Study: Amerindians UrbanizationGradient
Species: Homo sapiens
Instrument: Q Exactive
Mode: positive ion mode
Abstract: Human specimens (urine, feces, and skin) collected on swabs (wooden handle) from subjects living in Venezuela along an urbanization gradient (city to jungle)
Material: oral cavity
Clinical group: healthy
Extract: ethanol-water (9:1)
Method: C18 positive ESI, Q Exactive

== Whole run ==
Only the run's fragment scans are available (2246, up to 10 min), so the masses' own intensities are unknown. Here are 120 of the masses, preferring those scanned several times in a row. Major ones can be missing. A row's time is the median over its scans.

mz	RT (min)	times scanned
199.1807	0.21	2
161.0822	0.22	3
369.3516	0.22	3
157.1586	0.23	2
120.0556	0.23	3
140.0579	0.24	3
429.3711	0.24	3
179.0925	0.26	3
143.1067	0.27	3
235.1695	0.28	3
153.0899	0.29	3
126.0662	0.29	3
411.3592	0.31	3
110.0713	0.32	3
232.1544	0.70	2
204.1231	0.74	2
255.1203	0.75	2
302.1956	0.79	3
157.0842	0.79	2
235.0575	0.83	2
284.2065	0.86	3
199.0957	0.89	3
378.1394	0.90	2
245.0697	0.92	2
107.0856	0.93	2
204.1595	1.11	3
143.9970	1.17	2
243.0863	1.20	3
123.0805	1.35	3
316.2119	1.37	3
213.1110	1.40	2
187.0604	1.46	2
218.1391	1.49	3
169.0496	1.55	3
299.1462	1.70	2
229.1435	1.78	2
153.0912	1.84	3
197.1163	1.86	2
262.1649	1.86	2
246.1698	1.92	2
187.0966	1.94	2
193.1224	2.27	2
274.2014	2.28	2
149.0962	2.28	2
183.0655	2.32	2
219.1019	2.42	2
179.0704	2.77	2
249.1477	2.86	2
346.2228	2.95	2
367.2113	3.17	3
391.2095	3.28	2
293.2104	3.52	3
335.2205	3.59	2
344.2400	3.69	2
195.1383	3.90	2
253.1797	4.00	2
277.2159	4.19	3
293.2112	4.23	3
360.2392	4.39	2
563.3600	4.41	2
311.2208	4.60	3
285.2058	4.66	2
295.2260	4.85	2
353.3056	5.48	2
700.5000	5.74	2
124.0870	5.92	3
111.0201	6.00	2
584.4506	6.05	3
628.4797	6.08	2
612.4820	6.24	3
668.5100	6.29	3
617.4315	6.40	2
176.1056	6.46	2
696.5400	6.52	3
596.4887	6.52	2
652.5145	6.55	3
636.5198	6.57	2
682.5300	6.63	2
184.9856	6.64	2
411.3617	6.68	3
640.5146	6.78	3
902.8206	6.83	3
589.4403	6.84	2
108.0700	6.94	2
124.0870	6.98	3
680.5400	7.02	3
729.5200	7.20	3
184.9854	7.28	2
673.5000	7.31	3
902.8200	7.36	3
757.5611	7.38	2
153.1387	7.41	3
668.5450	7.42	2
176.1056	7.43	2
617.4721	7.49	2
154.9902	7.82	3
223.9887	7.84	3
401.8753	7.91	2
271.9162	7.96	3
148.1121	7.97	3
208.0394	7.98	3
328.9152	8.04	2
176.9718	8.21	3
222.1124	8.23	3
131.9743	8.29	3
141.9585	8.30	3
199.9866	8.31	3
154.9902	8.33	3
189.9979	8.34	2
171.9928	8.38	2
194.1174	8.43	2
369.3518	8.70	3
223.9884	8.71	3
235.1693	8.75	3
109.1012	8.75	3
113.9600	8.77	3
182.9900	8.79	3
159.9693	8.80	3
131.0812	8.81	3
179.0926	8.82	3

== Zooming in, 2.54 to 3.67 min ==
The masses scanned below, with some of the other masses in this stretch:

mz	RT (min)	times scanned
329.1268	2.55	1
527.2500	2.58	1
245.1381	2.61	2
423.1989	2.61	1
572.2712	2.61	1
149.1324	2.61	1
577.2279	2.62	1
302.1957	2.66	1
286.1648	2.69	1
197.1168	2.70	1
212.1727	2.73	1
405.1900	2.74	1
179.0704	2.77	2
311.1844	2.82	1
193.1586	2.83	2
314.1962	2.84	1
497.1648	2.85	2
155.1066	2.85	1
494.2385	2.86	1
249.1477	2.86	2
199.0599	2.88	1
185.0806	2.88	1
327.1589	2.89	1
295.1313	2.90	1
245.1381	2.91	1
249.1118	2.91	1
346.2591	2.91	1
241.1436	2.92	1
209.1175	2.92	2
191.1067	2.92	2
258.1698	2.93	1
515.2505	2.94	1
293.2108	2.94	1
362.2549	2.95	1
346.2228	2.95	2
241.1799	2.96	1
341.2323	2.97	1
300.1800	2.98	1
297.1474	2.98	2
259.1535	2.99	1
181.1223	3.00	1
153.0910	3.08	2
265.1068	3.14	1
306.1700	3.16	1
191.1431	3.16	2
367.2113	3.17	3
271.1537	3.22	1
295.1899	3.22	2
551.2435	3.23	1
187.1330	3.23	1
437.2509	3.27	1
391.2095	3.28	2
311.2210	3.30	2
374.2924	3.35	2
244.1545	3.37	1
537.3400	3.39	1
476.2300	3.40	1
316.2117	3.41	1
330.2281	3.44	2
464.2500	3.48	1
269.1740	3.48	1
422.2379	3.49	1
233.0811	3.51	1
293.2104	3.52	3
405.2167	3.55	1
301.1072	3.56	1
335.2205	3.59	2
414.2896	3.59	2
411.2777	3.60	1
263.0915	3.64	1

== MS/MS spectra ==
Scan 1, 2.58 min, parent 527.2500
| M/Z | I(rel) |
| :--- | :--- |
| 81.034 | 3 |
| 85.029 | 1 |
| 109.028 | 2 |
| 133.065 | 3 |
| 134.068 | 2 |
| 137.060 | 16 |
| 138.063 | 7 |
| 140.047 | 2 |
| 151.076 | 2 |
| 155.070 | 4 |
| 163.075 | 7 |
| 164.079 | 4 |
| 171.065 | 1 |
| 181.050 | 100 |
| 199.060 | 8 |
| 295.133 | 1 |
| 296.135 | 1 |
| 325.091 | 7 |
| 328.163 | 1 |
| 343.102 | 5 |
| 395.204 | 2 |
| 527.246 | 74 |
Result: Tentative composition C24H40NaO11+. (p = 0.63).
Annotated peaks: m/z 527.246 C24H40NaO11+ precursor; m/z 325.091 C13H18NaO8+; m/z 199.060 C9H11O5+; m/z 181.050 C9H9O4+; m/z 163.075 C10H11O2+; m/z 155.070 C8H11O3+; m/z 137.060 C8H9O2+

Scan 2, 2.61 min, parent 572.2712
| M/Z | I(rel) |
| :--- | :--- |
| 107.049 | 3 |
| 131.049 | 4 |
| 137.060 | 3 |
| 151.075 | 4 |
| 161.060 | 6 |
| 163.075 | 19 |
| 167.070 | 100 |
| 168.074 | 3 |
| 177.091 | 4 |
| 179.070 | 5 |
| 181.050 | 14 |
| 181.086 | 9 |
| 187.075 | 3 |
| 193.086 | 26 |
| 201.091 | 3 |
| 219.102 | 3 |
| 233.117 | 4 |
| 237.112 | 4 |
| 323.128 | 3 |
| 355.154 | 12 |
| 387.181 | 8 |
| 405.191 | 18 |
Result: Tentatively Ssioriside, COc1cc(CC(CO)C(COC2OCC(O)C(O)C2O)Cc2cc(OC)c(O)c(OC)c2)cc(OC)c1O or a related isomer (C27H38O12, [M+NH4]+). (p = 0.69). Class: Lignan glycosides.
Annotated peaks: m/z 405.191 C22H29O7+; m/z 233.117 C14H17O3+; m/z 193.086 C11H13O3+; m/z 181.086 C10H13O3+; m/z 181.050 C9H9O4+; m/z 179.070 C10H11O3+; m/z 177.091 C11H13O2+; m/z 167.070 C9H11O3+; m/z 163.075 C10H11O2+; m/z 161.060 C10H9O2+; m/z 131.049 C9H7O+

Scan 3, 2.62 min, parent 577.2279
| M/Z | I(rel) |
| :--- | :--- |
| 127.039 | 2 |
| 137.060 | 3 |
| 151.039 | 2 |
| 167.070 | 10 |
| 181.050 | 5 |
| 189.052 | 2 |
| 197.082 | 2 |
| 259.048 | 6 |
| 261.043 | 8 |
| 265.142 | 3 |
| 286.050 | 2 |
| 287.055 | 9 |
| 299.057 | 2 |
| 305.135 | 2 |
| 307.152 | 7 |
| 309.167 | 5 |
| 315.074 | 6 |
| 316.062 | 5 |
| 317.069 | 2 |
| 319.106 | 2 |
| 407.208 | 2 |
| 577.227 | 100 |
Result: Elutes with scan 2, and together they fit one molecule, C27H38O12, as [M+NH4]+ there and [M+Na]+ here. Tentatively Ssioriside, COc1cc(CC(CO)C(COC2OCC(O)C(O)C2O)Cc2cc(OC)c(O)c(OC)c2)cc(OC)c1O or a related isomer (C27H38O12, [M+Na]+). (p = 0.61). Class: Lignan glycosides. Another ion of the same compound would help confirm this.
Annotated peaks: m/z 577.227 C27H38NaO12+ precursor; m/z 407.208 C22H31O7+; m/z 309.167 C15H26NaO5+; m/z 307.152 C15H24NaO5+; m/z 305.135 C15H22NaO5+; m/z 299.057 C16H11O6+; m/z 287.055 C15H11O6+; m/z 265.142 C13H22NaO4+; m/z 197.082 C10H13O4+; m/z 189.052 C9H10NaO3+; m/z 181.050 C9H9O4+; m/z 167.070 C9H11O3+; m/z 151.039 C8H7O3+; m/z 137.060 C8H9O2+; m/z 127.039 C6H7O3+

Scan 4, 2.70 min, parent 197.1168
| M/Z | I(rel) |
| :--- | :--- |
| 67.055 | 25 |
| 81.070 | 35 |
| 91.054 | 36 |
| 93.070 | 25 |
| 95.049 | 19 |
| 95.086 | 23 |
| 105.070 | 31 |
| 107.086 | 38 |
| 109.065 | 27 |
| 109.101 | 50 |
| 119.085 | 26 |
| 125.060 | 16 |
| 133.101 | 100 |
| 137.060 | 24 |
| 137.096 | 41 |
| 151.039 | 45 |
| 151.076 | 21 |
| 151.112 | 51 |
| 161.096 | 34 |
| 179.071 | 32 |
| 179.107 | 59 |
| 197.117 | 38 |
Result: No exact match. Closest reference: 5-(6-Methyl-6-hydroxyheptyl)furan-2(5H)-one, CC(C)(O)CCCCCC1C=CC(=O)O1 ([M+H-H2O]+ 195.1380), shifted by +1.9793 (+O -CH2). Ion formula C11H17O3+. The scaffold is a hypothesis.
Annotated peaks: m/z 197.117 C11H17O3+ precursor; m/z 179.107 C11H15O2+; m/z 161.096 C11H13O+; m/z 151.112 C10H15O+; m/z 151.076 C9H11O2+; m/z 137.096 C9H13O+; m/z 137.060 C8H9O2+; m/z 125.060 C7H9O2+; m/z 119.085 C9H11+; m/z 109.101 C8H13+; m/z 109.065 C7H9O+; m/z 107.086 C8H11+; m/z 105.070 C8H9+; m/z 95.086 C7H11+; m/z 95.049 C6H7O+; m/z 93.070 C7H9+; m/z 81.070 C6H9+; m/z 67.055 C5H7+

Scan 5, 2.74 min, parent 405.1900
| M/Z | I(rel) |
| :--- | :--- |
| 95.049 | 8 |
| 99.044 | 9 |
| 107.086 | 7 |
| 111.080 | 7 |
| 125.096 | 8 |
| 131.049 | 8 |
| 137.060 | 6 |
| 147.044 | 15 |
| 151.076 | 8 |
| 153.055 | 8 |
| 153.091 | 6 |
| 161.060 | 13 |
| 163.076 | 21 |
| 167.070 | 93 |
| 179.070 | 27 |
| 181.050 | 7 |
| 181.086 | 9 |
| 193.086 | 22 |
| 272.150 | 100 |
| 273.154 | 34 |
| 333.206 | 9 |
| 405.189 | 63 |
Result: Tentative composition C22H29O7+. (p = 0.56).
Annotated peaks: m/z 405.189 C22H29O7+ precursor; m/z 333.206 C20H29O4+; m/z 193.086 C11H13O3+; m/z 181.086 C10H13O3+; m/z 181.050 C9H9O4+; m/z 179.070 C10H11O3+; m/z 167.070 C9H11O3+; m/z 163.076 C10H11O2+; m/z 161.060 C10H9O2+; m/z 153.091 C9H13O2+; m/z 153.055 C8H9O3+; m/z 151.076 C9H11O2+; m/z 147.044 C9H7O2+; m/z 137.060 C8H9O2+; m/z 131.049 C9H7O+; m/z 111.080 C7H11O+; m/z 107.086 C8H11+; m/z 99.044 C5H7O2+; m/z 95.049 C6H7O+

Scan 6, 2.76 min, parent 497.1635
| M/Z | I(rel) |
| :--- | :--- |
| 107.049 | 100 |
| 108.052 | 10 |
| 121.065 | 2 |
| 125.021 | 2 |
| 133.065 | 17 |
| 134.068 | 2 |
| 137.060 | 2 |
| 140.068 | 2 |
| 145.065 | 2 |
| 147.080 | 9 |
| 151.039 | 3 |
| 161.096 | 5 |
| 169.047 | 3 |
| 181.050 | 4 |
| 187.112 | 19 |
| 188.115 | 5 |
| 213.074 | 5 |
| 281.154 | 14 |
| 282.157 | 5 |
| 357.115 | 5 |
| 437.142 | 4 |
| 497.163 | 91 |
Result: Likely formula C21H30O12 ([M+Na]+, ion C21H30NaO12+). (p = 0.99).
Annotated peaks: m/z 497.163 C21H30NaO12+ precursor; m/z 357.115 C14H22NaO9+; m/z 281.154 C19H21O2+; m/z 213.074 C8H14NaO5+; m/z 187.112 C13H15O+; m/z 181.050 C9H9O4+; m/z 161.096 C11H13O+; m/z 147.080 C10H11O+; m/z 133.065 C9H9O+; m/z 107.049 C7H7O+

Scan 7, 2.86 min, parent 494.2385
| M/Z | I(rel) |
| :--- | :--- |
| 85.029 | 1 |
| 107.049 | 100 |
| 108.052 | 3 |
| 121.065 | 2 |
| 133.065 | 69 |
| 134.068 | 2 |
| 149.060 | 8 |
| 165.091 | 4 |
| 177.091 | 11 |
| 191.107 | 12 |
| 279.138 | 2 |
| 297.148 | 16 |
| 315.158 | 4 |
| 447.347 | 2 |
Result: Putatively 1,7-bis(4-hydroxyphenyl)-5-[(2R,3R,4S,5S,6R)-3,4,5-trihydroxy-6-(hydroxymethyl)oxan-2-yl]oxyheptan-3-one (C25H32O9, [M+NH4]+): O=C(CCc1ccc(O)cc1)CC(CCc1ccc(O)cc1)OC1OC(CO)C(O)C(O)C1O Isomers are not excluded. Compound class: Phenylpropanoids and polyketides / Diarylheptanoids.
Annotated peaks: m/z 315.158 C19H23O4+; m/z 297.148 C19H21O3+; m/z 191.107 C12H15O2+; m/z 177.091 C11H13O2+; m/z 165.091 C10H13O2+; m/z 149.060 C9H9O2+; m/z 133.065 C9H9O+; m/z 121.065 C8H9O+; m/z 107.049 C7H7O+; m/z 85.029 C4H5O2+

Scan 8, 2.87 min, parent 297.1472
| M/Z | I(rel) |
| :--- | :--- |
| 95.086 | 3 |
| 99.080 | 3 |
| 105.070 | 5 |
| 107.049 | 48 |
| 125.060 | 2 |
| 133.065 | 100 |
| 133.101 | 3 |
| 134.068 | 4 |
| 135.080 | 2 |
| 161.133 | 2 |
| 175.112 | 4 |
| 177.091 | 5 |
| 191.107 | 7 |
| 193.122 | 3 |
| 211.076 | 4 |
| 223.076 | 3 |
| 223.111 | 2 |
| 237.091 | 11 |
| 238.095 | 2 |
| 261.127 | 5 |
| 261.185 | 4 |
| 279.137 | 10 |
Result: Ion formula C19H21O3+; adduct and structure open. (p = 1.00).
Annotated peaks: m/z 279.137 C19H19O2+; m/z 261.127 C19H17O+; m/z 237.091 C16H13O2+; m/z 211.076 C14H11O2+; m/z 191.107 C12H15O2+; m/z 177.091 C11H13O2+; m/z 133.065 C9H9O+; m/z 107.049 C7H7O+; m/z 105.070 C8H9+

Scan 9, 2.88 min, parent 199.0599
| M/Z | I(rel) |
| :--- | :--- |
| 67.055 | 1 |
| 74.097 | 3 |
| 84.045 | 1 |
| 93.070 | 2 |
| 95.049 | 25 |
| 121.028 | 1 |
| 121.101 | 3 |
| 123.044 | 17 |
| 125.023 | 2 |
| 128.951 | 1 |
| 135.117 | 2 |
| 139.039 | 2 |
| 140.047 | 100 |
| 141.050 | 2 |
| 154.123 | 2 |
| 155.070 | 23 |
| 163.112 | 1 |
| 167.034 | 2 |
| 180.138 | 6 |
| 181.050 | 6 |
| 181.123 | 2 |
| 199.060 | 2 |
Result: [M+H]+, C9H10O5, COc1cc(C(=O)O)cc(OC)c1O, Syringic acid [level 2]. Belongs to Benzenoids / Benzene and substituted derivatives.
Annotated peaks: m/z 199.060 C9H11O5+ precursor; m/z 181.050 C9H9O4+; m/z 167.034 C8H7O4+; m/z 155.070 C8H11O3+; m/z 140.047 C7H8O3+•; m/z 139.039 C7H7O3+; m/z 125.023 C6H5O3+; m/z 123.044 C7H7O2+; m/z 121.028 C7H5O2+; m/z 95.049 C6H7O+; m/z 67.055 C5H7+

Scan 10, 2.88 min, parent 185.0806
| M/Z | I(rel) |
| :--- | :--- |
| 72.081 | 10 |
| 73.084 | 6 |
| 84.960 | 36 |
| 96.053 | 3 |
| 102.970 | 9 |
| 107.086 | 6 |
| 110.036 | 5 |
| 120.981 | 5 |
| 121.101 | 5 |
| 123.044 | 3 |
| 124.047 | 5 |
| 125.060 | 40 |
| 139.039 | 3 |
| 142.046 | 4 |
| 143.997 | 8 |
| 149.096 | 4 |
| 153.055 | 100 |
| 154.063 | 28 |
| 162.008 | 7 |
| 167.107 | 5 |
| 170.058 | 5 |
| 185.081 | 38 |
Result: Likely formula C9H12O4 ([M+H]+, ion C9H13O4+). (p = 0.90).
Annotated peaks: m/z 185.081 C9H13O4+ precursor; m/z 154.063 C8H10O3+•; m/z 153.055 C8H9O3+; m/z 125.060 C7H9O2+; m/z 107.086 C8H11+
Ranked candidates for C9H12O4 [M+H]+: 3,4,5-Trimethoxyphenol, COc1cc(O)cc(OC)c1OC, p=0.19; 2,4,5-trimethoxyphenol, COc1cc(OC)c(OC)cc1O, p=0.09; 2,3,5-trimethoxyphenol, COc1cc(O)c(OC)c(OC)c1, p=0.06; other, p=0.66

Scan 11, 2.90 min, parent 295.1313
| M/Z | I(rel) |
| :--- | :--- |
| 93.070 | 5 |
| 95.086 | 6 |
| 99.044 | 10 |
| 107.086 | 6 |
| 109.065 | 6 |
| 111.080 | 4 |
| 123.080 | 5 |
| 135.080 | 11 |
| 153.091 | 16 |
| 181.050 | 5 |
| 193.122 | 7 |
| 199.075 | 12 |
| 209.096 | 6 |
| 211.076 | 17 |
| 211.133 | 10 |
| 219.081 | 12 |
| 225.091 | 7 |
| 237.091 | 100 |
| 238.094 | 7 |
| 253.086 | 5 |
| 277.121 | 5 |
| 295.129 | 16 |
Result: Ion formula C19H19O3+; adduct and structure open. (p = 0.99).
Annotated peaks: m/z 253.086 C16H13O3+; m/z 237.091 C16H13O2+; m/z 225.091 C15H13O2+; m/z 219.081 C16H11O+; m/z 211.076 C14H11O2+; m/z 209.096 C15H13O+; m/z 199.075 C13H11O2+; m/z 153.091 C9H13O2+; m/z 111.080 C7H11O+; m/z 109.065 C7H9O+; m/z 107.086 C8H11+; m/z 99.044 C5H7O2+; m/z 95.086 C7H11+; m/z 93.070 C7H9+
Ranked candidates for C19H18O3 [M+H]+: O=C1C=CCCc2ccc(O)c(c2)-c2cc(ccc2O)CC1, p=0.07; O=C1C=CCCCc2ccc(O)c(c2)-c2cc(ccc2O)C1, p=0.03; other, p=0.90

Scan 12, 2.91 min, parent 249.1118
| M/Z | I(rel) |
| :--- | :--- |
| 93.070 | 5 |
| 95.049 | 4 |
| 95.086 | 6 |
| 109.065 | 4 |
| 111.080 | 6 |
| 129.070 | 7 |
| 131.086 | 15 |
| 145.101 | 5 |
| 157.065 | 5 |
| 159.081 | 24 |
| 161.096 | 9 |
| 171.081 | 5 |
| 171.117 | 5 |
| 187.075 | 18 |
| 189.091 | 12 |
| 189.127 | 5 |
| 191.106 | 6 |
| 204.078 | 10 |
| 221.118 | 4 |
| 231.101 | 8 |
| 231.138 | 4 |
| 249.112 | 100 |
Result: Ion formula C14H17O4+; adduct and structure open. (p = 1.00).
Annotated peaks: m/z 249.112 C14H17O4+ precursor; m/z 231.101 C14H15O3+; m/z 221.118 C13H17O3+; m/z 204.078 C12H12O3+•; m/z 191.106 C12H15O2+; m/z 189.091 C12H13O2+; m/z 187.075 C12H11O2+; m/z 171.117 C13H15+; m/z 171.081 C12H11O+; m/z 161.096 C11H13O+; m/z 159.081 C11H11O+; m/z 157.065 C11H9O+; m/z 145.101 C11H13+; m/z 131.086 C10H11+; m/z 129.070 C10H9+; m/z 111.080 C7H11O+; m/z 109.065 C7H9O+; m/z 95.086 C7H11+; m/z 95.049 C6H7O+; m/z 93.070 C7H9+

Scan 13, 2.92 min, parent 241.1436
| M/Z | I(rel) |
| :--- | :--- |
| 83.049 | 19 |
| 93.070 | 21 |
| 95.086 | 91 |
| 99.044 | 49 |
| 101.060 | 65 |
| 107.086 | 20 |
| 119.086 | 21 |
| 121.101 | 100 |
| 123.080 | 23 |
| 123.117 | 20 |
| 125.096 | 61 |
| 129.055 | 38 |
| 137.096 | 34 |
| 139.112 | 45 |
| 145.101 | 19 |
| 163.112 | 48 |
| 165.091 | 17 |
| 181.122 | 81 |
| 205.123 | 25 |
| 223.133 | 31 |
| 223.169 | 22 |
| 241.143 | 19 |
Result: Ion formula C13H21O4+; adduct and structure open. (p = 0.99).
Annotated peaks: m/z 241.143 C13H21O4+ precursor; m/z 223.133 C13H19O3+; m/z 205.123 C13H17O2+; m/z 181.122 C11H17O2+; m/z 165.091 C10H13O2+; m/z 163.112 C11H15O+; m/z 145.101 C11H13+; m/z 139.112 C9H15O+; m/z 137.096 C9H13O+; m/z 129.055 C6H9O3+; m/z 123.117 C9H15+; m/z 119.086 C9H11+; m/z 107.086 C8H11+; m/z 101.060 C5H9O2+; m/z 99.044 C5H7O2+; m/z 95.086 C7H11+; m/z 93.070 C7H9+; m/z 83.049 C5H7O+

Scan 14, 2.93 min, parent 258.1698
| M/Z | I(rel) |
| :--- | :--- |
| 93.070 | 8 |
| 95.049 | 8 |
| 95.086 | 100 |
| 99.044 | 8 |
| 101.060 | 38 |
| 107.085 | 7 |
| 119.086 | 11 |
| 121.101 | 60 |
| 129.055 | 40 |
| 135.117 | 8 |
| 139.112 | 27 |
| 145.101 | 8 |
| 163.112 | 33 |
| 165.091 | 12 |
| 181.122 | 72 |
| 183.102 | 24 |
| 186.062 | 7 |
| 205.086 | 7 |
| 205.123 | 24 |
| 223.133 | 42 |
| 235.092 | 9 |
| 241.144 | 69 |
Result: Ion formula C13H24NO4+; adduct and structure open. (p = 1.00).
Annotated peaks: m/z 241.144 C13H21O4+; m/z 223.133 C13H19O3+; m/z 205.123 C13H17O2+; m/z 183.102 C10H15O3+; m/z 181.122 C11H17O2+; m/z 165.091 C10H13O2+; m/z 163.112 C11H15O+; m/z 145.101 C11H13+; m/z 139.112 C9H15O+; m/z 135.117 C10H15+; m/z 129.055 C6H9O3+; m/z 119.086 C9H11+; m/z 107.085 C8H11+; m/z 101.060 C5H9O2+; m/z 99.044 C5H7O2+; m/z 95.086 C7H11+; m/z 95.049 C6H7O+; m/z 93.070 C7H9+

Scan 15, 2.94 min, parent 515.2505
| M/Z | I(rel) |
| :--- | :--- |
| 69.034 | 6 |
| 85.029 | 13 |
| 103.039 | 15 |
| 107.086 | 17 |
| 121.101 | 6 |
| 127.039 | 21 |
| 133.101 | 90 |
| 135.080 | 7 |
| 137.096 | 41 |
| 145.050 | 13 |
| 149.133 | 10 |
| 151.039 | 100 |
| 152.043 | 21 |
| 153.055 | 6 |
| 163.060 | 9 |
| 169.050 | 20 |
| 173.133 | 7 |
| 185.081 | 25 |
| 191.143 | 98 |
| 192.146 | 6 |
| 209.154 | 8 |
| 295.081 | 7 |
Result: Likely formula C25H38O11 ([M+H]+, ion C25H39O11+). (p = 0.98). Class: Saccharolipids.
Annotated peaks: m/z 295.081 C14H15O7+; m/z 209.154 C13H21O2+; m/z 191.143 C13H19O+; m/z 185.081 C9H13O4+; m/z 173.133 C13H17+; m/z 169.050 C8H9O4+; m/z 163.060 C6H11O5+; m/z 153.055 C8H9O3+; m/z 151.039 C8H7O3+; m/z 149.133 C11H17+; m/z 145.050 C6H9O4+; m/z 137.096 C9H13O+; m/z 127.039 C6H7O3+; m/z 107.086 C8H11+; m/z 103.039 C4H7O3+; m/z 85.029 C4H5O2+; m/z 69.034 C4H5O+
Ranked candidates for C25H38O11 [M+H]+: CC1=CC(=O)CC(C)(C)C1C=CC(C)OC1OC(CO)C(O)C(OC(=O)CC(C)(O)CC(=O)O)C1O (in silico), p=0.08; CC1=CC(=O)CC(C)(C)C1C=CC(C)OC1OC(COC(=O)CC(C)(O)CC(=O)O)C(O)C(O)C1O (in silico), p=0.07; other, p=0.85

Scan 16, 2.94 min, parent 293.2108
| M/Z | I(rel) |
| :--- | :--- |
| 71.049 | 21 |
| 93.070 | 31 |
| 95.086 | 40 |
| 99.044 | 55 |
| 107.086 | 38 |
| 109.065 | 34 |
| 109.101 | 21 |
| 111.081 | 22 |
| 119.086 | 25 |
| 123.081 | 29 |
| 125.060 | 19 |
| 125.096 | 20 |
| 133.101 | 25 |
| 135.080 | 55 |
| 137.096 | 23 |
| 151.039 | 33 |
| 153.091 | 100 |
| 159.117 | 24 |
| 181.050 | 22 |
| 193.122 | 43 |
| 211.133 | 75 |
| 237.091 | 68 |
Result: Ion formula C18H29O3+; adduct and structure open. (p = 0.93).
Annotated peaks: m/z 211.133 C12H19O3+; m/z 193.122 C12H17O2+; m/z 159.117 C12H15+; m/z 153.091 C9H13O2+; m/z 151.039 C8H7O3+; m/z 137.096 C9H13O+; m/z 125.060 C7H9O2+; m/z 119.086 C9H11+; m/z 111.081 C7H11O+; m/z 109.101 C8H13+; m/z 109.065 C7H9O+; m/z 107.086 C8H11+; m/z 99.044 C5H7O2+; m/z 95.086 C7H11+; m/z 93.070 C7H9+; m/z 71.049 C4H7O+

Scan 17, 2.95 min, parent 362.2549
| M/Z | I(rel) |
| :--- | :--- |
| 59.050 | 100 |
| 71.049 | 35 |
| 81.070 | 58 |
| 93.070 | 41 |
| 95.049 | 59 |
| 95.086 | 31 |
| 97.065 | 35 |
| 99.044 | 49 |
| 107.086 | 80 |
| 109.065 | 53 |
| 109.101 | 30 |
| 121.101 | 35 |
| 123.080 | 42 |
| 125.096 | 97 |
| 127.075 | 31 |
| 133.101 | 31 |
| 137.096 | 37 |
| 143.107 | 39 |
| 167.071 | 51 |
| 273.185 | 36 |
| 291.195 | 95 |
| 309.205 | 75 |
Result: Likely formula C18H32O6 ([M+NH4]+, ion C18H36NO6+). (p = 0.99).
Annotated peaks: m/z 309.205 C18H29O4+; m/z 291.195 C18H27O3+; m/z 273.185 C18H25O2+; m/z 167.071 C9H11O3+; m/z 143.107 C8H15O2+; m/z 137.096 C9H13O+; m/z 127.075 C7H11O2+; m/z 109.101 C8H13+; m/z 109.065 C7H9O+; m/z 107.086 C8H11+; m/z 99.044 C5H7O2+; m/z 97.065 C6H9O+; m/z 95.086 C7H11+; m/z 95.049 C6H7O+; m/z 93.070 C7H9+; m/z 81.070 C6H9+; m/z 71.049 C4H7O+; m/z 59.050 C3H7O+
Ranked candidates for C18H32O6 [M+NH4]+: delta14-10-PhytoF, CCC(O)C=CC1OC(C(O)CCCCCCCC(=O)O)CC1O, p=0.06; delta14-9-PhytoF, CCC(O)C=CC(O)C1CC(O)C(CCCCCCCC(=O)O)O1, p=0.05; FA 18:2+4O, CCC(O)C1CC(O)C(C=CC(O)CCCCCCCC(=O)O)O1, p=0.04; other, p=0.85

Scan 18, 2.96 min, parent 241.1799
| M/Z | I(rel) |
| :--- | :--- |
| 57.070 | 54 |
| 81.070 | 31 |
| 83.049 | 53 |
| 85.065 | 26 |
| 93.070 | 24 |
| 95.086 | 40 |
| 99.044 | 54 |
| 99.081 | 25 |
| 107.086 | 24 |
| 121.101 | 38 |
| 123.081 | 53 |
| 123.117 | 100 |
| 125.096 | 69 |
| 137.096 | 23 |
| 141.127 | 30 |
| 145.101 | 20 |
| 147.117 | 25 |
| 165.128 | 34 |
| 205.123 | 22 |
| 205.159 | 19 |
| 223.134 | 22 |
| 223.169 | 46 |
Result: Ion formula C14H25O3+; adduct and structure open. (p = 0.98).
Annotated peaks: m/z 223.169 C14H23O2+; m/z 205.159 C14H21O+; m/z 165.128 C11H17O+; m/z 147.117 C11H15+; m/z 145.101 C11H13+; m/z 141.127 C9H17O+; m/z 137.096 C9H13O+; m/z 123.117 C9H15+; m/z 107.086 C8H11+; m/z 99.081 C6H11O+; m/z 99.044 C5H7O2+; m/z 95.086 C7H11+; m/z 93.070 C7H9+; m/z 85.065 C5H9O+; m/z 83.049 C5H7O+; m/z 81.070 C6H9+; m/z 57.070 C4H9+

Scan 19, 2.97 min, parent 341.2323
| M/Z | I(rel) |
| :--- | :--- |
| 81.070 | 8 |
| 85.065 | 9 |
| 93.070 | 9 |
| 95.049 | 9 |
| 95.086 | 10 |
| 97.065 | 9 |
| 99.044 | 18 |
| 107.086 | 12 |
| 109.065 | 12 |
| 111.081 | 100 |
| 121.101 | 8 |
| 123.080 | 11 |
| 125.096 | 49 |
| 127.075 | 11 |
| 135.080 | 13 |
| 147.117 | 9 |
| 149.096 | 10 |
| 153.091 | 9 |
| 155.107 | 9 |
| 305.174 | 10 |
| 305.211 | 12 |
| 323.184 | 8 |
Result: Tentative composition C19H33O5+. Another ion of the same compound would help confirm this. (p = 0.78).
Annotated peaks: m/z 305.211 C19H29O3+; m/z 155.107 C9H15O2+; m/z 153.091 C9H13O2+; m/z 149.096 C10H13O+; m/z 147.117 C11H15+; m/z 127.075 C7H11O2+; m/z 111.081 C7H11O+; m/z 109.065 C7H9O+; m/z 107.086 C8H11+; m/z 99.044 C5H7O2+; m/z 97.065 C6H9O+; m/z 95.086 C7H11+; m/z 95.049 C6H7O+; m/z 93.070 C7H9+; m/z 85.065 C5H9O+; m/z 81.070 C6H9+

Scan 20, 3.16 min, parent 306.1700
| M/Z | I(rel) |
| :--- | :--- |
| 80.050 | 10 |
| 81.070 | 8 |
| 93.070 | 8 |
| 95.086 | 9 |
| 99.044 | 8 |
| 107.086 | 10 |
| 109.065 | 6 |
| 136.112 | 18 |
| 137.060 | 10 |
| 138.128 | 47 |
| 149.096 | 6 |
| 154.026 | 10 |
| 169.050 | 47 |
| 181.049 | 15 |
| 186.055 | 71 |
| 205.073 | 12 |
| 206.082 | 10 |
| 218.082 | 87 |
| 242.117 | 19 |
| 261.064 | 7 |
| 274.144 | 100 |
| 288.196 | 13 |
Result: Ion formula C17H24NO4+; adduct and structure open. (p = 0.97).
Annotated peaks: m/z 274.144 C16H20NO3+; m/z 242.117 C15H16NO2+; m/z 218.082 C12H12NO3+; m/z 206.082 C11H12NO3+; m/z 205.073 C11H11NO3+•; m/z 181.049 C9H9O4+; m/z 169.050 C8H9O4+; m/z 149.096 C10H13O+; m/z 138.128 C9H16N+; m/z 137.060 C8H9O2+; m/z 136.112 C9H14N+; m/z 109.065 C7H9O+; m/z 107.086 C8H11+; m/z 99.044 C5H7O2+; m/z 95.086 C7H11+; m/z 93.070 C7H9+; m/z 81.070 C6H9+; m/z 80.050 C5H6N+

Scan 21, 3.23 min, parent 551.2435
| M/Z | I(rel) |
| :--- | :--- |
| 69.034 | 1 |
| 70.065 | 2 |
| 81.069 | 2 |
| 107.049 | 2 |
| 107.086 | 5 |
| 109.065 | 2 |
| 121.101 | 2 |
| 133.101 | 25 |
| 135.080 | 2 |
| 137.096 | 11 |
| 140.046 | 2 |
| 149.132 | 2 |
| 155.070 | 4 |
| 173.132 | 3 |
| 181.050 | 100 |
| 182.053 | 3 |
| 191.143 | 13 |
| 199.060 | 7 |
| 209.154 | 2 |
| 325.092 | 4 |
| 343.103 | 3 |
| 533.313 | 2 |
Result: Candidate ion formulas, none certain: C23H39N2O13+, score 0.28. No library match.

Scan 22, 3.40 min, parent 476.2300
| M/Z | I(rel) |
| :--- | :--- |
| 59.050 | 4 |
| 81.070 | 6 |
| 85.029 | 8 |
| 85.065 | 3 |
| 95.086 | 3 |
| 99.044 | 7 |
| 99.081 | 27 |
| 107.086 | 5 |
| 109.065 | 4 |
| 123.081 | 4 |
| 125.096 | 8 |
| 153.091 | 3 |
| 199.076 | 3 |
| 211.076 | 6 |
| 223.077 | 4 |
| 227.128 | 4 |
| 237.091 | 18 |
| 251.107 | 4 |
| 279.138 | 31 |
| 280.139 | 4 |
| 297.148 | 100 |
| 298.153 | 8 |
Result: Likely formula C25H30O8 ([M+NH4]+, ion C25H34NO8+). (p = 0.97).
Annotated peaks: m/z 297.148 C19H21O3+; m/z 279.138 C19H19O2+; m/z 251.107 C17H15O2+; m/z 237.091 C16H13O2+; m/z 211.076 C14H11O2+; m/z 109.065 C7H9O+; m/z 107.086 C8H11+; m/z 99.081 C6H11O+; m/z 99.044 C5H7O2+; m/z 85.029 C4H5O2+; m/z 81.070 C6H9+
Ranked candidates for C25H30O8 [M+NH4]+: O=C1CCCCc2ccc(O)c(c2)-c2cc(ccc2OC2OC(CO)C(O)C(O)C2O)CC1, p=0.14; O=C1CCCCc2ccc(OC3OC(CO)C(O)C(O)C3O)c(c2)Oc2ccc(cc2)CC1, p=0.11; other, p=0.75

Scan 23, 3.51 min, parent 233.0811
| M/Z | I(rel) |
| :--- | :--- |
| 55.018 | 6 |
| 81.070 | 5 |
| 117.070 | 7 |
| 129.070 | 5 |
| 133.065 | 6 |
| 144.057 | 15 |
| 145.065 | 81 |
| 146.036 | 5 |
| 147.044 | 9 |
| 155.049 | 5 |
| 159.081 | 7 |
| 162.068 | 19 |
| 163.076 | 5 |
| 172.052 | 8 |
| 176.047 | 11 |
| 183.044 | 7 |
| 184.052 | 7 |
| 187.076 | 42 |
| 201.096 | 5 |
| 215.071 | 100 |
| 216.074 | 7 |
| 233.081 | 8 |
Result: Likely formula C13H12O4 ([M+H]+, ion C13H13O4+). (p = 0.94).
Annotated peaks: m/z 233.081 C13H13O4+ precursor; m/z 215.071 C13H11O3+; m/z 187.076 C12H11O2+; m/z 183.044 C12H7O2+; m/z 176.047 C10H8O3+•; m/z 163.076 C10H11O2+; m/z 162.068 C10H10O2+•; m/z 159.081 C11H11O+; m/z 155.049 C11H7O+; m/z 147.044 C9H7O2+; m/z 145.065 C10H9O+; m/z 144.057 C10H8O+•; m/z 133.065 C9H9O+; m/z 129.070 C10H9+; m/z 117.070 C9H9+; m/z 81.070 C6H9+; m/z 55.018 C3H3O+

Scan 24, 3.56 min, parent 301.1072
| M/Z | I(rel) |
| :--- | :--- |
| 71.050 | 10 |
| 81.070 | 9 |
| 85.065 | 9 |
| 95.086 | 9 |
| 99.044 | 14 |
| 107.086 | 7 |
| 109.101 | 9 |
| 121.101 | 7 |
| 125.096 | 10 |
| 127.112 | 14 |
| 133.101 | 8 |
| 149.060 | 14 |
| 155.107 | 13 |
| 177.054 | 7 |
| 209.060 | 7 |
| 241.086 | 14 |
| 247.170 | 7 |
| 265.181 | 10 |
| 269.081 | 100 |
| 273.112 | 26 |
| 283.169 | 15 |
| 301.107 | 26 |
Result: Ion formula C17H17O5+; adduct and structure open. (p = 1.00).
Annotated peaks: m/z 301.107 C17H17O5+ precursor; m/z 273.112 C16H17O4+; m/z 269.081 C16H13O4+; m/z 241.086 C15H13O3+; m/z 209.060 C14H9O2+; m/z 177.054 C10H9O3+; m/z 149.060 C9H9O2+; m/z 107.086 C8H11+; m/z 99.044 C5H7O2+; m/z 95.086 C7H11+; m/z 85.065 C5H9O+; m/z 81.070 C6H9+; m/z 71.050 C4H7O+

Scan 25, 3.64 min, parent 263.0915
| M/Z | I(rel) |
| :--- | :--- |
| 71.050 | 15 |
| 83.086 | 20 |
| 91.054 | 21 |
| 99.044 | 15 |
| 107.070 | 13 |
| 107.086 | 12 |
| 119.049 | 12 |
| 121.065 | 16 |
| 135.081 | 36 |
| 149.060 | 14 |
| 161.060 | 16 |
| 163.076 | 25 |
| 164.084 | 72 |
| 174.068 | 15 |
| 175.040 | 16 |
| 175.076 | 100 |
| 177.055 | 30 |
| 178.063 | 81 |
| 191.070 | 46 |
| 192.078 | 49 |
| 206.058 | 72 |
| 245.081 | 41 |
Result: Likely formula C14H14O5 ([M+H]+, ion C14H15O5+). (p = 0.76).
Annotated peaks: m/z 245.081 C14H13O4+; m/z 206.058 C11H10O4+•; m/z 192.078 C11H12O3+•; m/z 191.070 C11H11O3+; m/z 178.063 C10H10O3+•; m/z 177.055 C10H9O3+; m/z 175.076 C11H11O2+; m/z 174.068 C11H10O2+•; m/z 164.084 C10H12O2+•; m/z 163.076 C10H11O2+; m/z 161.060 C10H9O2+; m/z 149.060 C9H9O2+; m/z 121.065 C8H9O+; m/z 119.049 C8H7O+; m/z 107.086 C8H11+; m/z 99.044 C5H7O2+; m/z 91.054 C7H7+; m/z 83.086 C6H11+; m/z 71.050 C4H7O+

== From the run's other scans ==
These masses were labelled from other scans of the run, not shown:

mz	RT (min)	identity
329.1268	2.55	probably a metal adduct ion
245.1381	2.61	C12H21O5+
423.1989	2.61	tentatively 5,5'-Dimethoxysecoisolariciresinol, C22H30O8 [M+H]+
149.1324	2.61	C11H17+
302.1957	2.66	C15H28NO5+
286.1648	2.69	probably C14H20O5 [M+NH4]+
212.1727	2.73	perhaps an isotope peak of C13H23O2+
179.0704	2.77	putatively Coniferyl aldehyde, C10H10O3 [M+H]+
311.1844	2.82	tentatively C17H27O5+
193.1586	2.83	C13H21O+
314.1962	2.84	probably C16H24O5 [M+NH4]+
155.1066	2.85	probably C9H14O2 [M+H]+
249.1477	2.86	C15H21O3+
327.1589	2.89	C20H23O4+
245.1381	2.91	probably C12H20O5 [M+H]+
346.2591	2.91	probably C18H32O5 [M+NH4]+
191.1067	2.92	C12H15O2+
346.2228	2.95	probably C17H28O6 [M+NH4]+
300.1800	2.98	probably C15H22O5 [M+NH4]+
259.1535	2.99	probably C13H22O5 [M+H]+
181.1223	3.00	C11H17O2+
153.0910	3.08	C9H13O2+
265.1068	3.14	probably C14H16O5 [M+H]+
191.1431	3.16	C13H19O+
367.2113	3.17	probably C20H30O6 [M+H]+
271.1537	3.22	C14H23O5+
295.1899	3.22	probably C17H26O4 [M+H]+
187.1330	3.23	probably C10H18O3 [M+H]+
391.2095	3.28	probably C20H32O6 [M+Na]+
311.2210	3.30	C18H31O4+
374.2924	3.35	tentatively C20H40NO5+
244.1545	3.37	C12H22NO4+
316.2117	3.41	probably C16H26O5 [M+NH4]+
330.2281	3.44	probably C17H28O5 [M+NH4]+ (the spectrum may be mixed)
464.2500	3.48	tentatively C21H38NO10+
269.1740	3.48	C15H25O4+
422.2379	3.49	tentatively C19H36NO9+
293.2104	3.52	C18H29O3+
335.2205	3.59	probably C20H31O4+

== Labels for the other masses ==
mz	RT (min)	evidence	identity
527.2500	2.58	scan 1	tentatively C24H40NaO11+
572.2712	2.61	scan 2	tentatively Ssioriside or an isomer, C27H38O12 [M+NH4]+
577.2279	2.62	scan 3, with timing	probably [M+Na]+ of the molecule that gives 572.2712 (tentatively Ssioriside or an isomer)
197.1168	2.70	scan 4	C11H17O3+
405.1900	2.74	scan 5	tentatively C22H29O7+
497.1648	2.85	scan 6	probably C21H30O12 [M+Na]+
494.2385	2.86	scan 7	putatively 1,7-bis(4-hydroxyphenyl)-5-[(2R,3R,4S,5S,6R)-3,4,5-trihydroxy-6-(hydroxymethyl)oxan-2-yl]oxyheptan-3-one or an isomer, C25H32O9 [M+NH4]+
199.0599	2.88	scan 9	putatively Syringic acid, C9H10O5 [M+H]+
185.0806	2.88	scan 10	probably C9H12O4 [M+H]+
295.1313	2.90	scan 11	C19H19O3+
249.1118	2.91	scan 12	C14H17O4+
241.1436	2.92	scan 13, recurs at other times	C13H21O4+ (perhaps background, or a peak's tail)
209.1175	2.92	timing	probably [M+H-2H2O]+ of the molecule that gives 245.1381 (C12H20O5)
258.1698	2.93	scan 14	C13H24NO4+
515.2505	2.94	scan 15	probably C25H38O11 [M+H]+
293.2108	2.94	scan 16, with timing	probably [M+H-2H2O]+ of the molecule that gives 346.2591 (C18H32O5)
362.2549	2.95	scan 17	probably C18H32O6 [M+NH4]+
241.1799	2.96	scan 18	C14H25O3+
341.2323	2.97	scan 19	tentatively C19H33O5+
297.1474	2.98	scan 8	C19H21O3+
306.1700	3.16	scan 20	C17H24NO4+
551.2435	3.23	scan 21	unknown
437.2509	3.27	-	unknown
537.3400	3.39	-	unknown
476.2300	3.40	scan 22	probably C25H30O8 [M+NH4]+
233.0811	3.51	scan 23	probably C13H12O4 [M+H]+
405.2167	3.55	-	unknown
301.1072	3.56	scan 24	C17H17O5+
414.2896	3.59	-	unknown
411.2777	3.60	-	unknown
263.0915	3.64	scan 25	probably C14H14O5 [M+H]+

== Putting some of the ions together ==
- At 2.61 min, 2 masses probably come from one molecule, tentatively Ssioriside or an isomer (C27H38O12): 572.2712 [M+NH4]+ and 577.2279 [M+Na]+.
- At 2.91 min, 2 masses probably come from one molecule, C12H20O5: 245.1381 [M+H]+ and 209.1175 [M+H-2H2O]+.
- At 2.91 min, 2 masses probably come from one molecule, C18H32O5: 346.2591 [M+NH4]+ and 293.2108 [M+H-2H2O]+.